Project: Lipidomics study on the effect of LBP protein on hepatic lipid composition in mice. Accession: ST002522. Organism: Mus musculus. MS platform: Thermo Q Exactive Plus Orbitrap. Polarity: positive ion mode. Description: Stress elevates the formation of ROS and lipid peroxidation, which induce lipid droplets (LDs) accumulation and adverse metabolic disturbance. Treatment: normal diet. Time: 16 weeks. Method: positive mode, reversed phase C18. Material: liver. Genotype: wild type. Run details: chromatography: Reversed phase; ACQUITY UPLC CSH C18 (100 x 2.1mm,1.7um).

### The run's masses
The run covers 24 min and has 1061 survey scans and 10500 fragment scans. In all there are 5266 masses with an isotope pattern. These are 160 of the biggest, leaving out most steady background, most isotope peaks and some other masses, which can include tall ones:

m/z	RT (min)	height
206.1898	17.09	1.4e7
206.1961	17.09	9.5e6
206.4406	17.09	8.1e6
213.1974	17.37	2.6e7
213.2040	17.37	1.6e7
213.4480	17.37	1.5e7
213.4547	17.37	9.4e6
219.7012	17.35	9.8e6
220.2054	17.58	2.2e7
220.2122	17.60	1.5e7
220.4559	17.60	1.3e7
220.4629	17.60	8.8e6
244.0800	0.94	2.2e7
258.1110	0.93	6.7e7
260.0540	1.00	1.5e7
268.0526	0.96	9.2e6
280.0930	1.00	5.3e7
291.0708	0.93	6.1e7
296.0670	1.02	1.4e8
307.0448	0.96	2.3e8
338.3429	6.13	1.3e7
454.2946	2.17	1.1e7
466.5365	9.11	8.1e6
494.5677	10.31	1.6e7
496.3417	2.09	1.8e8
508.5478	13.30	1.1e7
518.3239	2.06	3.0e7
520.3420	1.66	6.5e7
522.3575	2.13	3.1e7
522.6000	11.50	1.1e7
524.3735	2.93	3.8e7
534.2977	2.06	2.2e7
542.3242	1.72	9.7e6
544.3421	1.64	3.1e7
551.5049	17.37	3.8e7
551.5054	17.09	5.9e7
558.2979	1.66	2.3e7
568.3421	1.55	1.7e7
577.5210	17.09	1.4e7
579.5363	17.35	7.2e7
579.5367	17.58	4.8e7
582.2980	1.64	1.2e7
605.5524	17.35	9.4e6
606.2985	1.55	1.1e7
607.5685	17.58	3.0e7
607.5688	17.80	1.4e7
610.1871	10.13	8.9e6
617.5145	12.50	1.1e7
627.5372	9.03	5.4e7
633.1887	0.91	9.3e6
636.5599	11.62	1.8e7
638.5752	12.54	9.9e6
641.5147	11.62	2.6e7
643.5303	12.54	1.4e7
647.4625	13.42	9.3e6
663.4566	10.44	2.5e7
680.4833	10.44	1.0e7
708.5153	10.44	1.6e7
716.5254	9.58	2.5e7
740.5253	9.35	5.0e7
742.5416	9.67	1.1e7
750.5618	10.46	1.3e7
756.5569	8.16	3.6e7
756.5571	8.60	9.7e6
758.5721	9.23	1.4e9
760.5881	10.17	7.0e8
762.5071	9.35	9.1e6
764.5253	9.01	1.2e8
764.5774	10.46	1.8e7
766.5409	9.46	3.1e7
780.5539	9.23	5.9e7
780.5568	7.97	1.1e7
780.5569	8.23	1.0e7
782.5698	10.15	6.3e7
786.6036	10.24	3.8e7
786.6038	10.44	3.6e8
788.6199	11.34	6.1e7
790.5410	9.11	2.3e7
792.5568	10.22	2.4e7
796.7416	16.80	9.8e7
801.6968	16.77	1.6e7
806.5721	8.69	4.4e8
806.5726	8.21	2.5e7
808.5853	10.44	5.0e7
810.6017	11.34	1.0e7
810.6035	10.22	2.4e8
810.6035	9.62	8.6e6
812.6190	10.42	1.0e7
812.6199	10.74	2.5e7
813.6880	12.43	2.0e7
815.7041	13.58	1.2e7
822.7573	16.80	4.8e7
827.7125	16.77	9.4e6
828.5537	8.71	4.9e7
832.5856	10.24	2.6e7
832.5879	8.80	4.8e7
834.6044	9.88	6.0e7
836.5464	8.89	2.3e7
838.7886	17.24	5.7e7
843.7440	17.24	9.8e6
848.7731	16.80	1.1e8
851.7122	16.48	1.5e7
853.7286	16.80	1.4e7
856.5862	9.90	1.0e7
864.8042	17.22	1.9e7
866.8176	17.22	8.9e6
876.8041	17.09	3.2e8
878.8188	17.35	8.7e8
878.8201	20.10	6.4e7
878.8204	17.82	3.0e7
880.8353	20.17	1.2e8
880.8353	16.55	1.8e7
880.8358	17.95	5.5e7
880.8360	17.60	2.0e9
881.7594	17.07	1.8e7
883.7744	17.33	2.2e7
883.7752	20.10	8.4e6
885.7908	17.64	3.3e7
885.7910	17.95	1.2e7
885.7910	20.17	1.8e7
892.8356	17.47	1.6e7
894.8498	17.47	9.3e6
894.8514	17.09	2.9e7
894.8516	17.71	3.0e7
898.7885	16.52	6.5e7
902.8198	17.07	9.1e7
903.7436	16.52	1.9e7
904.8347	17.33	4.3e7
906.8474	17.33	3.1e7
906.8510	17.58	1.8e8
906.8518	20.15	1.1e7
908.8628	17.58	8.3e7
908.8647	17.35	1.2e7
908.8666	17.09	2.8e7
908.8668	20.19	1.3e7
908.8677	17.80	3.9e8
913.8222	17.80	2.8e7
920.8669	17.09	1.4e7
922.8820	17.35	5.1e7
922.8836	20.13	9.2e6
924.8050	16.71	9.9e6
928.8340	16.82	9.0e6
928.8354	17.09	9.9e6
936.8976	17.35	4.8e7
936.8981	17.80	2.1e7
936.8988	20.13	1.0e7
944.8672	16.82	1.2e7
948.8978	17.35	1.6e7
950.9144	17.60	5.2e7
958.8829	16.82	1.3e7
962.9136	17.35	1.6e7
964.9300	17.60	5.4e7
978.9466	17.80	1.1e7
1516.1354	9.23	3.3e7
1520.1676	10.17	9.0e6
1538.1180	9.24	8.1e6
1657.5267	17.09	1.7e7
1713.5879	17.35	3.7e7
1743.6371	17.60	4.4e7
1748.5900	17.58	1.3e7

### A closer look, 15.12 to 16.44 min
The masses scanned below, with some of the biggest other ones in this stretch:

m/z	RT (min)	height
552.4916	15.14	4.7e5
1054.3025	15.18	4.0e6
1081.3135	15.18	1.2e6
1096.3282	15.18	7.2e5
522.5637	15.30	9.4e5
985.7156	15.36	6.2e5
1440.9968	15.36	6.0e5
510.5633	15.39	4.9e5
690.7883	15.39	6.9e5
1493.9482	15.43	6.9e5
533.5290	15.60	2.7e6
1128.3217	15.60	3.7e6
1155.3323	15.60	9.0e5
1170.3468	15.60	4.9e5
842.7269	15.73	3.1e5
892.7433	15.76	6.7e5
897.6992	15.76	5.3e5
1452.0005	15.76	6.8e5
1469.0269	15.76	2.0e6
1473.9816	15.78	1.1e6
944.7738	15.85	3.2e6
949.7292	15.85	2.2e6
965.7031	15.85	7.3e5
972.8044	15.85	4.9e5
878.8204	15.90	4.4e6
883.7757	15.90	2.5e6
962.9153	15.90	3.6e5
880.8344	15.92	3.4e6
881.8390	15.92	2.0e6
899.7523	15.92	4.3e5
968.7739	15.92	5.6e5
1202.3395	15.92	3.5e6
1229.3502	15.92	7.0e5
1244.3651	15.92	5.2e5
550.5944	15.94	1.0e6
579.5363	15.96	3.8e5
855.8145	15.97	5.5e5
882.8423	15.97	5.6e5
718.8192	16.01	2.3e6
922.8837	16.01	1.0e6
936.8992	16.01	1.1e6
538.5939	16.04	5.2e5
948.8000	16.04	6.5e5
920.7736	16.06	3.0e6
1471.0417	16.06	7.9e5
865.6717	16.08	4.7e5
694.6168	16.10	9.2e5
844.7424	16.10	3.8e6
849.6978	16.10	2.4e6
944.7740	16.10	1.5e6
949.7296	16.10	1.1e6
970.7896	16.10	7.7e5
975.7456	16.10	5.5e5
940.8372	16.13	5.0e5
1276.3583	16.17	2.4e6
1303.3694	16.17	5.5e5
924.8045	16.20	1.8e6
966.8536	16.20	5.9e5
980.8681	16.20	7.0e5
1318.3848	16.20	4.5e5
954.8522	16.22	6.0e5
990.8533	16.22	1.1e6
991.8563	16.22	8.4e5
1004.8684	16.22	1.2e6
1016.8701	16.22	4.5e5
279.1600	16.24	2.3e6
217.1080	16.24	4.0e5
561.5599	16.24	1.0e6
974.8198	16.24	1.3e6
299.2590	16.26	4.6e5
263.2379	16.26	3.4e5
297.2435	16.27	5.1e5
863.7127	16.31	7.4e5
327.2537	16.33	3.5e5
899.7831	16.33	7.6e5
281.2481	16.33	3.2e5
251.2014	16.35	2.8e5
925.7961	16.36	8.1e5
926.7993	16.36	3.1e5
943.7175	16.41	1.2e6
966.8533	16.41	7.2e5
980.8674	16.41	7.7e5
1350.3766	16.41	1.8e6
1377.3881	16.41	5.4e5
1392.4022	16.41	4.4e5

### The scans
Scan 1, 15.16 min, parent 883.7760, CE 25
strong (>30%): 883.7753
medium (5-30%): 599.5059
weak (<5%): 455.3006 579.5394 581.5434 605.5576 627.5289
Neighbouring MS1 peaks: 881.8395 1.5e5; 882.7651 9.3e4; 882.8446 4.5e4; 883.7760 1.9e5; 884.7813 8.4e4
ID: C55H104NaO6+; most likely C55H104O6 as [M+Na]+. No structure assigned. Class: Glycerolipids. This scan alone may not settle the call.
Peaks: 599.5059: C37H68NaO4+; 605.5576: C39H73O4+; 883.7753: C55H104NaO6+ (precursor)

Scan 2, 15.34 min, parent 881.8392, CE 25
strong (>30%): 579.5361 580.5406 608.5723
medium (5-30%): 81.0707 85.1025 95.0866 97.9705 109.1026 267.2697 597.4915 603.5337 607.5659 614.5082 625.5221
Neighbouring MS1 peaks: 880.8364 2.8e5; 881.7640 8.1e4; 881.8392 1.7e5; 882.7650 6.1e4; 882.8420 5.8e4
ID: Ion formula C55H110NO6+; adduct and structure open. The selected precursor is its M+1 isotope peak.

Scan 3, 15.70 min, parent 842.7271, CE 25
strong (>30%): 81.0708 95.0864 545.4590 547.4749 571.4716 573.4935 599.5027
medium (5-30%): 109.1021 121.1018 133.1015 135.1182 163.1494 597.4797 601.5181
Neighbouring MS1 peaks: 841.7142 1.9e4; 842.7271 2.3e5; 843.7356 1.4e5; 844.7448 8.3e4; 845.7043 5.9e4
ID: Ion formula C53H96NO6+; adduct and structure open. Class: Glycerolipids.
Peaks: 81.0708: C6H9+; 95.0864: C7H11+; 109.1021: C8H13+; 121.1018: C9H13+; 133.1015: C10H13+; 135.1182: C10H15+; 163.1494: C12H19+; 545.4590: C35H61O4+; 547.4749: C35H63O4+; 573.4935: C37H65O4+; 597.4797: C38H63NO4+•

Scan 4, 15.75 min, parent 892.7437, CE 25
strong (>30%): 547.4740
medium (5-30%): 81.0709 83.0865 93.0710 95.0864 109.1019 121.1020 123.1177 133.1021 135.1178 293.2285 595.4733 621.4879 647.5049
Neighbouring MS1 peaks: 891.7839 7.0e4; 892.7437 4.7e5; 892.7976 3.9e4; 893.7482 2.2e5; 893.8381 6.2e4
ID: triacylglycerol; TG 54:8; C57H94O6; [M+NH4]+.
Peaks: 81.0709: C6H9+; 83.0865: C6H11+; 93.0710: C7H9+; 95.0864: C7H11+; 109.1019: C8H13+; 121.1020: C9H13+; 123.1177: C9H15+; 133.1021: C10H13+; 135.1178: C10H15+; 293.2285: C22H29+

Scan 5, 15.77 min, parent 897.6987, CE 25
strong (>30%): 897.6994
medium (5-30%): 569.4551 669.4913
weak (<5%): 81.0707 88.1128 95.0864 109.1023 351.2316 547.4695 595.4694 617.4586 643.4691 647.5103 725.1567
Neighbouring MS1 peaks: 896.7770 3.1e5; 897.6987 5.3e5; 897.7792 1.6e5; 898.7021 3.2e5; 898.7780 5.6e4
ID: Appears at about the same time as scan 4, and the two masses fit one molecule, C57H94O6, as [M+NH4]+ there and [M+Na]+ here. That would make the ion C57H94NaO6+.
Peaks: 81.0707: C6H9+; 95.0864: C7H11+; 109.1023: C8H13+; 351.2316: C22H32NaO2+; 617.4586: C39H62NaO4+; 647.5103: C43H67O4+; 669.4913: C43H66NaO4+; 897.6994: C57H94NaO6+ (precursor)

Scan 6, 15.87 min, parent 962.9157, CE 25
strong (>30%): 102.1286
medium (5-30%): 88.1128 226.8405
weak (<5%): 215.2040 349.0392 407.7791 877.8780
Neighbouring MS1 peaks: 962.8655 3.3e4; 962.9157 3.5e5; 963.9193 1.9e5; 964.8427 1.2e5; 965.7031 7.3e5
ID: Best ion formula, uncertain: C61H120NO6+. Class: Glycerolipids.

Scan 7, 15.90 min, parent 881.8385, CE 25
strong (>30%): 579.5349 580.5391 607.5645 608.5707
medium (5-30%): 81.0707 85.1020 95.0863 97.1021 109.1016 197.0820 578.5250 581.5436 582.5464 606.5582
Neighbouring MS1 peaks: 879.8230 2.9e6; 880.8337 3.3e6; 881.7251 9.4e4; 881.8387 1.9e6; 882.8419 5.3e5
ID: Ion formula C55H110NO6+; adduct and structure open. The selected precursor is its M+1 isotope peak.

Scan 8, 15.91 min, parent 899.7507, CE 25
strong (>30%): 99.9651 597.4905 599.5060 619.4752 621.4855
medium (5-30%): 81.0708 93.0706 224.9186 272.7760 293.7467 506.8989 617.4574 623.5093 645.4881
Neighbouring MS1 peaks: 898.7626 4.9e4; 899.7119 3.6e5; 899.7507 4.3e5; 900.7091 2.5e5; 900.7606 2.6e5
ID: Ion formula C55H104KO6+; adduct and structure open. This ion alone may not settle the call.

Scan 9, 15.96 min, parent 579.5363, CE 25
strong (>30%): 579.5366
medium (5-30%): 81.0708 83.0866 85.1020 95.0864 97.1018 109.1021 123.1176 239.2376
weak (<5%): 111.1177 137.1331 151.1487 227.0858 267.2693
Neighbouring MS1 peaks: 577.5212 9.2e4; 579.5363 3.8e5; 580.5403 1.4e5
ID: C37H71O4+; most likely C37H72O5 as [M+H-H2O]+. No structure assigned. Class: Glycerolipids.
Peaks: 81.0708: C6H9+; 83.0866: C6H11+; 85.1020: C6H13+; 95.0864: C7H11+; 97.1018: C7H13+; 109.1021: C8H13+; 111.1177: C8H15+; 123.1176: C9H15+; 137.1331: C10H17+; 151.1487: C11H19+; 579.5366: C37H71O4+ (precursor)

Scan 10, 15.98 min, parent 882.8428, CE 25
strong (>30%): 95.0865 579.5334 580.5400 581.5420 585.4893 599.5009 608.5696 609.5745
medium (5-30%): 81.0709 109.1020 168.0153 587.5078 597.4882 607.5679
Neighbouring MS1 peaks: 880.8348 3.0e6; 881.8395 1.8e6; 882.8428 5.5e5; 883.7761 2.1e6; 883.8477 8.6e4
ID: Best ion formula, uncertain: C55H110NO6+. The selected precursor is its M+2 isotope peak.

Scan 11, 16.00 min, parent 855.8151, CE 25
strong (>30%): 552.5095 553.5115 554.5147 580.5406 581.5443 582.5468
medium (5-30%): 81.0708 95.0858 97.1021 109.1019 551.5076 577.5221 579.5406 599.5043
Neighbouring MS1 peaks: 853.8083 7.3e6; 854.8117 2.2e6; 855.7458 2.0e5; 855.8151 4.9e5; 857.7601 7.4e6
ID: Fragments with one fitting formula: 109.1019 C8H13+, 97.1021 C7H13+, 95.0858 C7H11+, 81.0708 C6H9+.

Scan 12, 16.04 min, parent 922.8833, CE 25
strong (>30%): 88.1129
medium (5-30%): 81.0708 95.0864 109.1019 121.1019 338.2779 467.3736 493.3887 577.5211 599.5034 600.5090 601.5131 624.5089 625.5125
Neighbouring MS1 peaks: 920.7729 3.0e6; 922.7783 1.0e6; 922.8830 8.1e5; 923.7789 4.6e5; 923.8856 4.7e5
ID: Best ion formula, uncertain: C58H116NO6+. Class: Glycerolipids. The spectrum may be mixed.
Peaks: 81.0708: C6H9+; 95.0864: C7H11+; 109.1019: C8H13+; 121.1019: C9H13+

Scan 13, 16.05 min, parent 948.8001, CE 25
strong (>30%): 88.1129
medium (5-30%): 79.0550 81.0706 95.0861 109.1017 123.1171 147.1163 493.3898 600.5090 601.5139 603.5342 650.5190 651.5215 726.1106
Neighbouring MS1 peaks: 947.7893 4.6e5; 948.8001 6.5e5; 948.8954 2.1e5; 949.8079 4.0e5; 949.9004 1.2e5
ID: Fragments with one fitting formula: 109.1017 C8H13+, 95.0861 C7H11+, 88.1129 C5H14N+, 81.0706 C6H9+, 79.0550 C6H7+.

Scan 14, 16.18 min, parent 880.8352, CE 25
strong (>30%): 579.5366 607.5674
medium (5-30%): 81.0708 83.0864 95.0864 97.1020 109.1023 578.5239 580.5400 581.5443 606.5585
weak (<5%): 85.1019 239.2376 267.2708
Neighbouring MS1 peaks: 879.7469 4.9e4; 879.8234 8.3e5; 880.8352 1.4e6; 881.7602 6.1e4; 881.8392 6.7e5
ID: triacylglycerol; TG 52:0; C55H106O6; [M+NH4]+.
Peaks: 81.0708: C6H9+; 83.0864: C6H11+; 85.1019: C6H13+; 95.0864: C7H11+; 97.1020: C7H13+; 109.1023: C8H13+; 267.2708: C18H35O+

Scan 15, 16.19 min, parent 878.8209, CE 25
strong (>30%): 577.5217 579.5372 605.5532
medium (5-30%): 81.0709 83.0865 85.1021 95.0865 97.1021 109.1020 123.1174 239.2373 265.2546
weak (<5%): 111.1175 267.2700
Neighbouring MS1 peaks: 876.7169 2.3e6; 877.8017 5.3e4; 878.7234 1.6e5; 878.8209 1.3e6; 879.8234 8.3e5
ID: [M+NH4]+ of TG 52:1, C55H104O6 (rule-based lipid annotation). Sum composition; the individual chains are not resolved.
Peaks: 81.0709: C6H9+; 83.0865: C6H11+; 85.1021: C6H13+; 95.0865: C7H11+; 97.1021: C7H13+; 109.1020: C8H13+; 111.1175: C8H15+; 123.1174: C9H15+; 265.2546: C18H33O+; 577.5217: C37H69O4+; 579.5372: C37H71O4+; 605.5532: C39H73O4+

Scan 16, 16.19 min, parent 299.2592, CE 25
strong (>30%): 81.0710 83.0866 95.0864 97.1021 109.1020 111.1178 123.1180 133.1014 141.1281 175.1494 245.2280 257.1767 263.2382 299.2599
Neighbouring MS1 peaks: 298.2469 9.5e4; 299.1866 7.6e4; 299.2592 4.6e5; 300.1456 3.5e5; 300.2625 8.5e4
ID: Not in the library, but it fragments like 16-hydroxypalmitic acid (O=C(O)CCCCCCCCCCCCCCCO) offset by +26.0157 = +C2H2. Formula C18H34O3, [M+H]+. The formula is firmer than the structure.
Peaks: 81.0710: C6H9+; 83.0866: C6H11+; 95.0864: C7H11+; 97.1021: C7H13+; 109.1020: C8H13+ loss of C10H22O3; 111.1178: C8H15+ loss of C10H20O3; 123.1180: C9H15+ loss of C9H20O3; 133.1014: C10H13+; 245.2280: C18H29+ loss of 3 H2O; 263.2382: C18H31O+ loss of 2 H2O; 299.2599: C18H35O3+ (precursor)

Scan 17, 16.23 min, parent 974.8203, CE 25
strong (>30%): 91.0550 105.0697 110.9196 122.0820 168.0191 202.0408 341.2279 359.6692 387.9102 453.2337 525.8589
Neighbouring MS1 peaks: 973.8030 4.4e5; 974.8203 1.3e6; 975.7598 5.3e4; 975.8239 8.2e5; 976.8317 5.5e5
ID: Best ion formula, uncertain: C63H108NO6+.

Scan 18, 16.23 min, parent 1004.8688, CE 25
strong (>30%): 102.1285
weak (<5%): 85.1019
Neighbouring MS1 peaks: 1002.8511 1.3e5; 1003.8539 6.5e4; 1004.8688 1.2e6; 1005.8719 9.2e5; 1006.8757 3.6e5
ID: Best ion formula, uncertain: C65H114NO6+. Class: Glycerolipids.
Peaks: 85.1019: C6H13+

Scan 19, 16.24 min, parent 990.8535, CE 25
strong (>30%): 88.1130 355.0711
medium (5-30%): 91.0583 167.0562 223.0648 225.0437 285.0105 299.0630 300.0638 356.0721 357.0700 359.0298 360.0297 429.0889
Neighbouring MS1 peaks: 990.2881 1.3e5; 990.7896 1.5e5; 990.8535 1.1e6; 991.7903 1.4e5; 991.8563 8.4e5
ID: Best ion formula, uncertain: C64H112NO6+. This scan alone may not settle the call.

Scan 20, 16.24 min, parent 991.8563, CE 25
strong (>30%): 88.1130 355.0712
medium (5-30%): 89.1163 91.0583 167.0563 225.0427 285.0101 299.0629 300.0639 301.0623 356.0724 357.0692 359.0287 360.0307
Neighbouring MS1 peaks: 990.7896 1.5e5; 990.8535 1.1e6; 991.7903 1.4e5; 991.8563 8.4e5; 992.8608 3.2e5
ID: Best ion formula, uncertain: C64H112NO6+. The selected precursor is its M+1 isotope peak.

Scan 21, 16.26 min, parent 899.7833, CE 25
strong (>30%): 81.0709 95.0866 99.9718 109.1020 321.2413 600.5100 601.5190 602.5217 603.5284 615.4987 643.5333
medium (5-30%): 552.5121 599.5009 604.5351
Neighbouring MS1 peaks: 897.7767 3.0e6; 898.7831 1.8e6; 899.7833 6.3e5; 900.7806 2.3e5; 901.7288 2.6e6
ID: Ion formula C56H103N2O6+; adduct and structure open. This ion alone may not settle the call.
Peaks: 81.0709: C6H9+; 95.0866: C7H11+; 109.1020: C8H13+; 321.2413: C15H33N2O5+; 601.5190: C34H69N2O6+; 602.5217: C38H68NO4+; 603.5284: C38H69NO4+•; 604.5351: C38H70NO4+; 643.5333: C41H71O5+

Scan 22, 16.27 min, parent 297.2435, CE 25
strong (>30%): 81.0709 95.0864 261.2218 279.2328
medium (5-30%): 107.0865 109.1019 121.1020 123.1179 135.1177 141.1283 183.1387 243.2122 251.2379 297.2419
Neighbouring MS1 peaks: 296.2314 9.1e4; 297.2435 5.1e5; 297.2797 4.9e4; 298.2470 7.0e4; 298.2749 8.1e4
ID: Ion formula C18H33O3+; adduct and structure open.
Peaks: 81.0709: C6H9+; 95.0864: C7H11+; 107.0865: C8H11+ loss of C10H22O3; 109.1019: C8H13+ loss of C10H20O3; 121.1020: C9H13+ loss of C9H20O3; 123.1179: C9H15+ loss of C9H18O3; 135.1177: C10H15+ loss of C8H18O3; 141.1283: C9H17O+ loss of C9H16O2; 183.1387: C11H19O2+ loss of C7H14O; 243.2122: C18H27+ loss of 3 H2O; 297.2419: C18H33O3+ (precursor)

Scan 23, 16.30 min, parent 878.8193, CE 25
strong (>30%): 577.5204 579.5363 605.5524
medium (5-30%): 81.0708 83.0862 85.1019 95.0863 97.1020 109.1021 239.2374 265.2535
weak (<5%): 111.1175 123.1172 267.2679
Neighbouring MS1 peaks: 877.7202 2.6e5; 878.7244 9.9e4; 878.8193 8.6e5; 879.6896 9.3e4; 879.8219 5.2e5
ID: Lipid: TG 52:1 (C55H104O6, [M+NH4]+).
Peaks: 81.0708: C6H9+; 83.0862: C6H11+; 85.1019: C6H13+; 95.0863: C7H11+; 97.1020: C7H13+; 109.1021: C8H13+; 111.1175: C8H15+; 123.1172: C9H15+

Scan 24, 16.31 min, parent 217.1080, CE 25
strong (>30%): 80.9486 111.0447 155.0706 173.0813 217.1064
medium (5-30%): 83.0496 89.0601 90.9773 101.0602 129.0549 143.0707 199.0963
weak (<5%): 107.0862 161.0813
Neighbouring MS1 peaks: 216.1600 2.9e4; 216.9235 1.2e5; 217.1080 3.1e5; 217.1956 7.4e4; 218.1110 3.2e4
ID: Fragments with one fitting formula: 111.0447 C6H7O2+, 107.0862 C8H11+, 101.0602 C5H9O2+, 89.0601 C4H9O2+, 83.0496 C5H7O+.

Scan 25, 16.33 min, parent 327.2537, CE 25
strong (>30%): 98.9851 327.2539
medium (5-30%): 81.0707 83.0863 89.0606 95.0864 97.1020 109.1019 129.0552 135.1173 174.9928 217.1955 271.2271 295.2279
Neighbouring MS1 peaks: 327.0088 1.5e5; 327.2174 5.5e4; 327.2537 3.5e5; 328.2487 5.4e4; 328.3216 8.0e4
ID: Ion formula C19H35O4+; adduct and structure open. This scan alone may not settle the call. Much of the strong signal is not assigned to this ion.

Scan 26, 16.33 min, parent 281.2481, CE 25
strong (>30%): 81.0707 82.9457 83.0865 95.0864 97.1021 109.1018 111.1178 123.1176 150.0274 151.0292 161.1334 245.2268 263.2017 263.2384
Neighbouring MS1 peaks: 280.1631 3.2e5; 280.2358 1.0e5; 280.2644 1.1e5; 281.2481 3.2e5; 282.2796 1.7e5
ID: Ion formula C18H33O2+; adduct and structure open.
Peaks: 81.0707: C6H9+; 83.0865: C6H11+ loss of C12H22O2; 95.0864: C7H11+ loss of C11H22O2; 97.1021: C7H13+ loss of C11H20O2; 109.1018: C8H13+ loss of C10H20O2; 111.1178: C8H15+ loss of C10H18O2; 123.1176: C9H15+ loss of C9H18O2; 263.2384: C18H31O+ loss of H2O

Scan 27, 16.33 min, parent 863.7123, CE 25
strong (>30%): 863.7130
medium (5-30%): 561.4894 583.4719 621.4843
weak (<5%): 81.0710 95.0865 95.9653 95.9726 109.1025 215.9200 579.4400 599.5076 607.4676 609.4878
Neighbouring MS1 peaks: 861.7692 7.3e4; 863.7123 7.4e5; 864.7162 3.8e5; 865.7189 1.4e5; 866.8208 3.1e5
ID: Ion formula C54H96NaO6+; adduct and structure open.

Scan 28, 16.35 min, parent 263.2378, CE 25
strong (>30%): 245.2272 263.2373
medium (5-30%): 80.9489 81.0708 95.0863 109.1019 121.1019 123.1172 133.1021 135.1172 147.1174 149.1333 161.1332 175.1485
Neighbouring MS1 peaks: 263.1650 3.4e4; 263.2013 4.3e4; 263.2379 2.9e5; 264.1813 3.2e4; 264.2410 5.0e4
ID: Losses from the precursor: H2O to 245.2272. Fragments with one fitting formula: 161.1332 C12H17+, 149.1333 C11H17+, 147.1174 C11H15+, 133.1021 C10H13+, 123.1172 C9H15+, 121.1019 C9H13+, 109.1019 C8H13+, 95.0863 C7H11+, 81.0708 C6H9+.

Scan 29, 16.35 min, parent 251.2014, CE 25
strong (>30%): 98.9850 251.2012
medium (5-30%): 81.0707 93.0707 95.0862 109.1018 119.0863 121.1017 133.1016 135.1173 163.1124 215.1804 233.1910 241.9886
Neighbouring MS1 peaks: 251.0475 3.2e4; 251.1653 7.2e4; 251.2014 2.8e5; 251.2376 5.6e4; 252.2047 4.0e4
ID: Ion formula C16H27O2+; adduct and structure open.
Peaks: 81.0707: C6H9+ loss of C10H18O2; 93.0707: C7H9+ loss of C9H18O2; 95.0862: C7H11+ loss of C9H16O2; 109.1018: C8H13+ loss of C8H14O2; 119.0863: C9H11+ loss of C7H16O2; 121.1017: C9H13+ loss of C7H14O2; 133.1016: C10H13+ loss of C6H14O2; 135.1173: C10H15+ loss of C6H12O2; 163.1124: C11H15O+ loss of C5H12O; 215.1804: C16H23+ loss of 2 H2O; 233.1910: C16H25O+ loss of H2O; 251.2012: C16H27O2+ (precursor)

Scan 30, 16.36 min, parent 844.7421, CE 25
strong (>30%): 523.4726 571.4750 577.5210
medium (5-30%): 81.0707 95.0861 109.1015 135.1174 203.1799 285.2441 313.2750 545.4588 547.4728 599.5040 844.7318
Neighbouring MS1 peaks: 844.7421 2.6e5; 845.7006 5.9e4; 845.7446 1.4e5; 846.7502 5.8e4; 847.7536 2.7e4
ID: [M+NH4]+ of TG 50:4, C53H94O6 (rule-based lipid annotation). Only the total of carbons and double bonds is known.
Peaks: 81.0707: C6H9+; 95.0861: C7H11+; 109.1015: C8H13+; 135.1174: C10H15+; 285.2441: C17H33O3+; 545.4588: C35H61O4+; 571.4750: C37H63O4+

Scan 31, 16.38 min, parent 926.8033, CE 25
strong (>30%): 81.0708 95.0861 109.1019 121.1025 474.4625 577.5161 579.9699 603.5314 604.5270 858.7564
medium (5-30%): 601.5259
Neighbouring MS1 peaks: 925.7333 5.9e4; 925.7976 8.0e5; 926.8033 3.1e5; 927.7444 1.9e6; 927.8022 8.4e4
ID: Best ion formula, uncertain: C59H106NO6+.

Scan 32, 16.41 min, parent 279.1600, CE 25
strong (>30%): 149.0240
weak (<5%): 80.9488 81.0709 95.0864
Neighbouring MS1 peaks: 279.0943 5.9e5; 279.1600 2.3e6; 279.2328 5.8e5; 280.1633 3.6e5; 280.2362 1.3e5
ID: Ion formula C16H23O4+; adduct and structure open. Class: Benzene and substituted derivatives.
Peaks: 149.0240: C8H5O3+ loss of C8H18O

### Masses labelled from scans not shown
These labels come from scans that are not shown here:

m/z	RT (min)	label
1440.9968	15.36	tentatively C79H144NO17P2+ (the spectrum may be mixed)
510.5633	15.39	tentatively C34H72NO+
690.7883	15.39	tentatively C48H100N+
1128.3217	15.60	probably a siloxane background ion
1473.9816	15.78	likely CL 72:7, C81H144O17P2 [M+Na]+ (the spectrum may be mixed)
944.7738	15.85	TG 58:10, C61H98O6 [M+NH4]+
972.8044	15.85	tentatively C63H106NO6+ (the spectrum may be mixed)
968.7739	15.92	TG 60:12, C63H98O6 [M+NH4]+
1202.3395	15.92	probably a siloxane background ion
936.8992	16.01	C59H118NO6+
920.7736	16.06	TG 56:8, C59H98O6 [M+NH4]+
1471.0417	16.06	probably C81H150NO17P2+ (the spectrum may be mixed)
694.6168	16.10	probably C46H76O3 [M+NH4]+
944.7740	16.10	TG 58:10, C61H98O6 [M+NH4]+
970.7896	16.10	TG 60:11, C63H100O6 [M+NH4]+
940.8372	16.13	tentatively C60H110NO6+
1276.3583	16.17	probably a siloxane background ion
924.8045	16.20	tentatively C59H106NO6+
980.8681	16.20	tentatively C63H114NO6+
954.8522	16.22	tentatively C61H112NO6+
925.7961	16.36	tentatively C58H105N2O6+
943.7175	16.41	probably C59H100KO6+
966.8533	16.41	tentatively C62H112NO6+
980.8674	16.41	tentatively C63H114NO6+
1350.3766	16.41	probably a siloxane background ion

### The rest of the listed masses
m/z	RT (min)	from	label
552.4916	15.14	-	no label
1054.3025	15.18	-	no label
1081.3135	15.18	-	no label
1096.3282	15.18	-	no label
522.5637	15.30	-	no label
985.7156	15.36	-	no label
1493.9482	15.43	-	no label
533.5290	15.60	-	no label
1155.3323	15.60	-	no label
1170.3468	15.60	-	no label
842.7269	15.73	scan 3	C53H96NO6+
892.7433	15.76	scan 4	TG 54:8, C57H94O6 [M+NH4]+
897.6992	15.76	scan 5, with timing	probably [M+Na]+ of the molecule that gives 892.7433 (TG 54:8)
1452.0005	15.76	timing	probably [M+H]+ of the molecule that gives 1473.9816 (likely CL 72:7)
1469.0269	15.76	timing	probably [M+NH4]+ of the molecule that gives 1473.9816 (likely CL 72:7)
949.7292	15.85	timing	probably [M+Na]+ of the molecule that gives 944.7738 (TG 58:10)
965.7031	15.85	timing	probably [M+K]+ of the molecule that gives 944.7738 (TG 58:10)
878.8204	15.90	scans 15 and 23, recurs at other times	TG 52:1, C55H104O6 [M+NH4]+ (perhaps background, or a peak's tail)
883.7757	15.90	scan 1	probably C55H104O6 [M+Na]+
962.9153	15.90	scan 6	tentatively C61H120NO6+
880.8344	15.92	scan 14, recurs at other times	TG 52:0, C55H106O6 [M+NH4]+ (perhaps background, or a peak's tail)
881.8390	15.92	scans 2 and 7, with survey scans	probably an isotope peak of 880.8344
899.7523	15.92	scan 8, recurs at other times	probably C55H104KO6+ (perhaps background, or a peak's tail)
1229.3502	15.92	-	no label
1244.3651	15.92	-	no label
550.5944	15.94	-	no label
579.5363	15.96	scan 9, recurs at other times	probably C37H72O5 [M+H-H2O]+ (perhaps background, or a peak's tail)
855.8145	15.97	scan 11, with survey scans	probably an isotope peak of 852.8047
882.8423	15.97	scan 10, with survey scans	probably an isotope peak of 880.8344
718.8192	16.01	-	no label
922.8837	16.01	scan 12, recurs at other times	tentatively C58H116NO6+ (the spectrum may be mixed) (perhaps background, or a peak's tail)
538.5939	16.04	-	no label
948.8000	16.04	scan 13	no label
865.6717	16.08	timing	probably [M+K]+ of the molecule that gives 844.7424 (TG 50:4)
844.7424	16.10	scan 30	TG 50:4, C53H94O6 [M+NH4]+
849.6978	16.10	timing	probably [M+Na]+ of the molecule that gives 844.7424 (TG 50:4)
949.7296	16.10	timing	probably [M+Na]+ of the molecule that gives 944.7740 (TG 58:10)
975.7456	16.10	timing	probably [M+Na]+ of the molecule that gives 970.7896 (TG 60:11)
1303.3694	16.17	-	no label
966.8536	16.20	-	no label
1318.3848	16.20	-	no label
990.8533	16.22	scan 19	tentatively C64H112NO6+
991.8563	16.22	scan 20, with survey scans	probably an isotope peak of 990.8533
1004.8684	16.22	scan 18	tentatively C65H114NO6+
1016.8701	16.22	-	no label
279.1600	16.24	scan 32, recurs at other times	C16H23O4+ (perhaps background, or a peak's tail)
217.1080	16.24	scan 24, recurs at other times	no label (perhaps background, or a peak's tail)
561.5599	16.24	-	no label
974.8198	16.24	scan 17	tentatively C63H108NO6+
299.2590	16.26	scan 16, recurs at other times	probably C18H34O3 [M+H]+ (perhaps background, or a peak's tail)
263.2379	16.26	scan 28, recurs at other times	no label (perhaps background, or a peak's tail)
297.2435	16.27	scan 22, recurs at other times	C18H33O3+ (perhaps background, or a peak's tail)
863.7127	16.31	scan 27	probably C54H96NaO6+
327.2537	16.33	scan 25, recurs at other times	probably C19H35O4+ (the spectrum may be mixed) (perhaps background, or a peak's tail)
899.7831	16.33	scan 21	probably C56H103N2O6+
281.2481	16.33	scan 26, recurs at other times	C18H33O2+ (perhaps background, or a peak's tail)
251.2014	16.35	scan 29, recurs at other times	C16H27O2+ (perhaps background, or a peak's tail)
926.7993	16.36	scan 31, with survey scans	probably an isotope peak of 925.7961
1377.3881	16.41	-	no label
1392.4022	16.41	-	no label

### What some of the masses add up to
- At 15.76 min, 2 masses probably come from one molecule, TG 54:8 (C57H94O6): 892.7433 [M+NH4]+ and 897.6992 [M+Na]+.
- At 15.78 min, 3 masses probably come from one molecule, likely CL 72:7 (C81H144O17P2): 1473.9816 [M+Na]+, 1452.0005 [M+H]+ and 1469.0269 [M+NH4]+.
- At 15.85 min, 3 masses probably come from one molecule, TG 58:10 (C61H98O6): 944.7738 [M+NH4]+, 949.7292 [M+Na]+ and 965.7031 [M+K]+.
- At 16.10 min, 3 masses probably come from one molecule, TG 50:4 (C53H94O6): 844.7424 [M+NH4]+, 849.6978 [M+Na]+ and 865.6717 [M+K]+.
- At 16.10 min, 2 masses probably come from one molecule, TG 58:10 (C61H98O6): 944.7740 [M+NH4]+ and 949.7296 [M+Na]+.
- At 16.10 min, 2 masses probably come from one molecule, TG 60:11 (C63H100O6): 970.7896 [M+NH4]+ and 975.7456 [M+Na]+.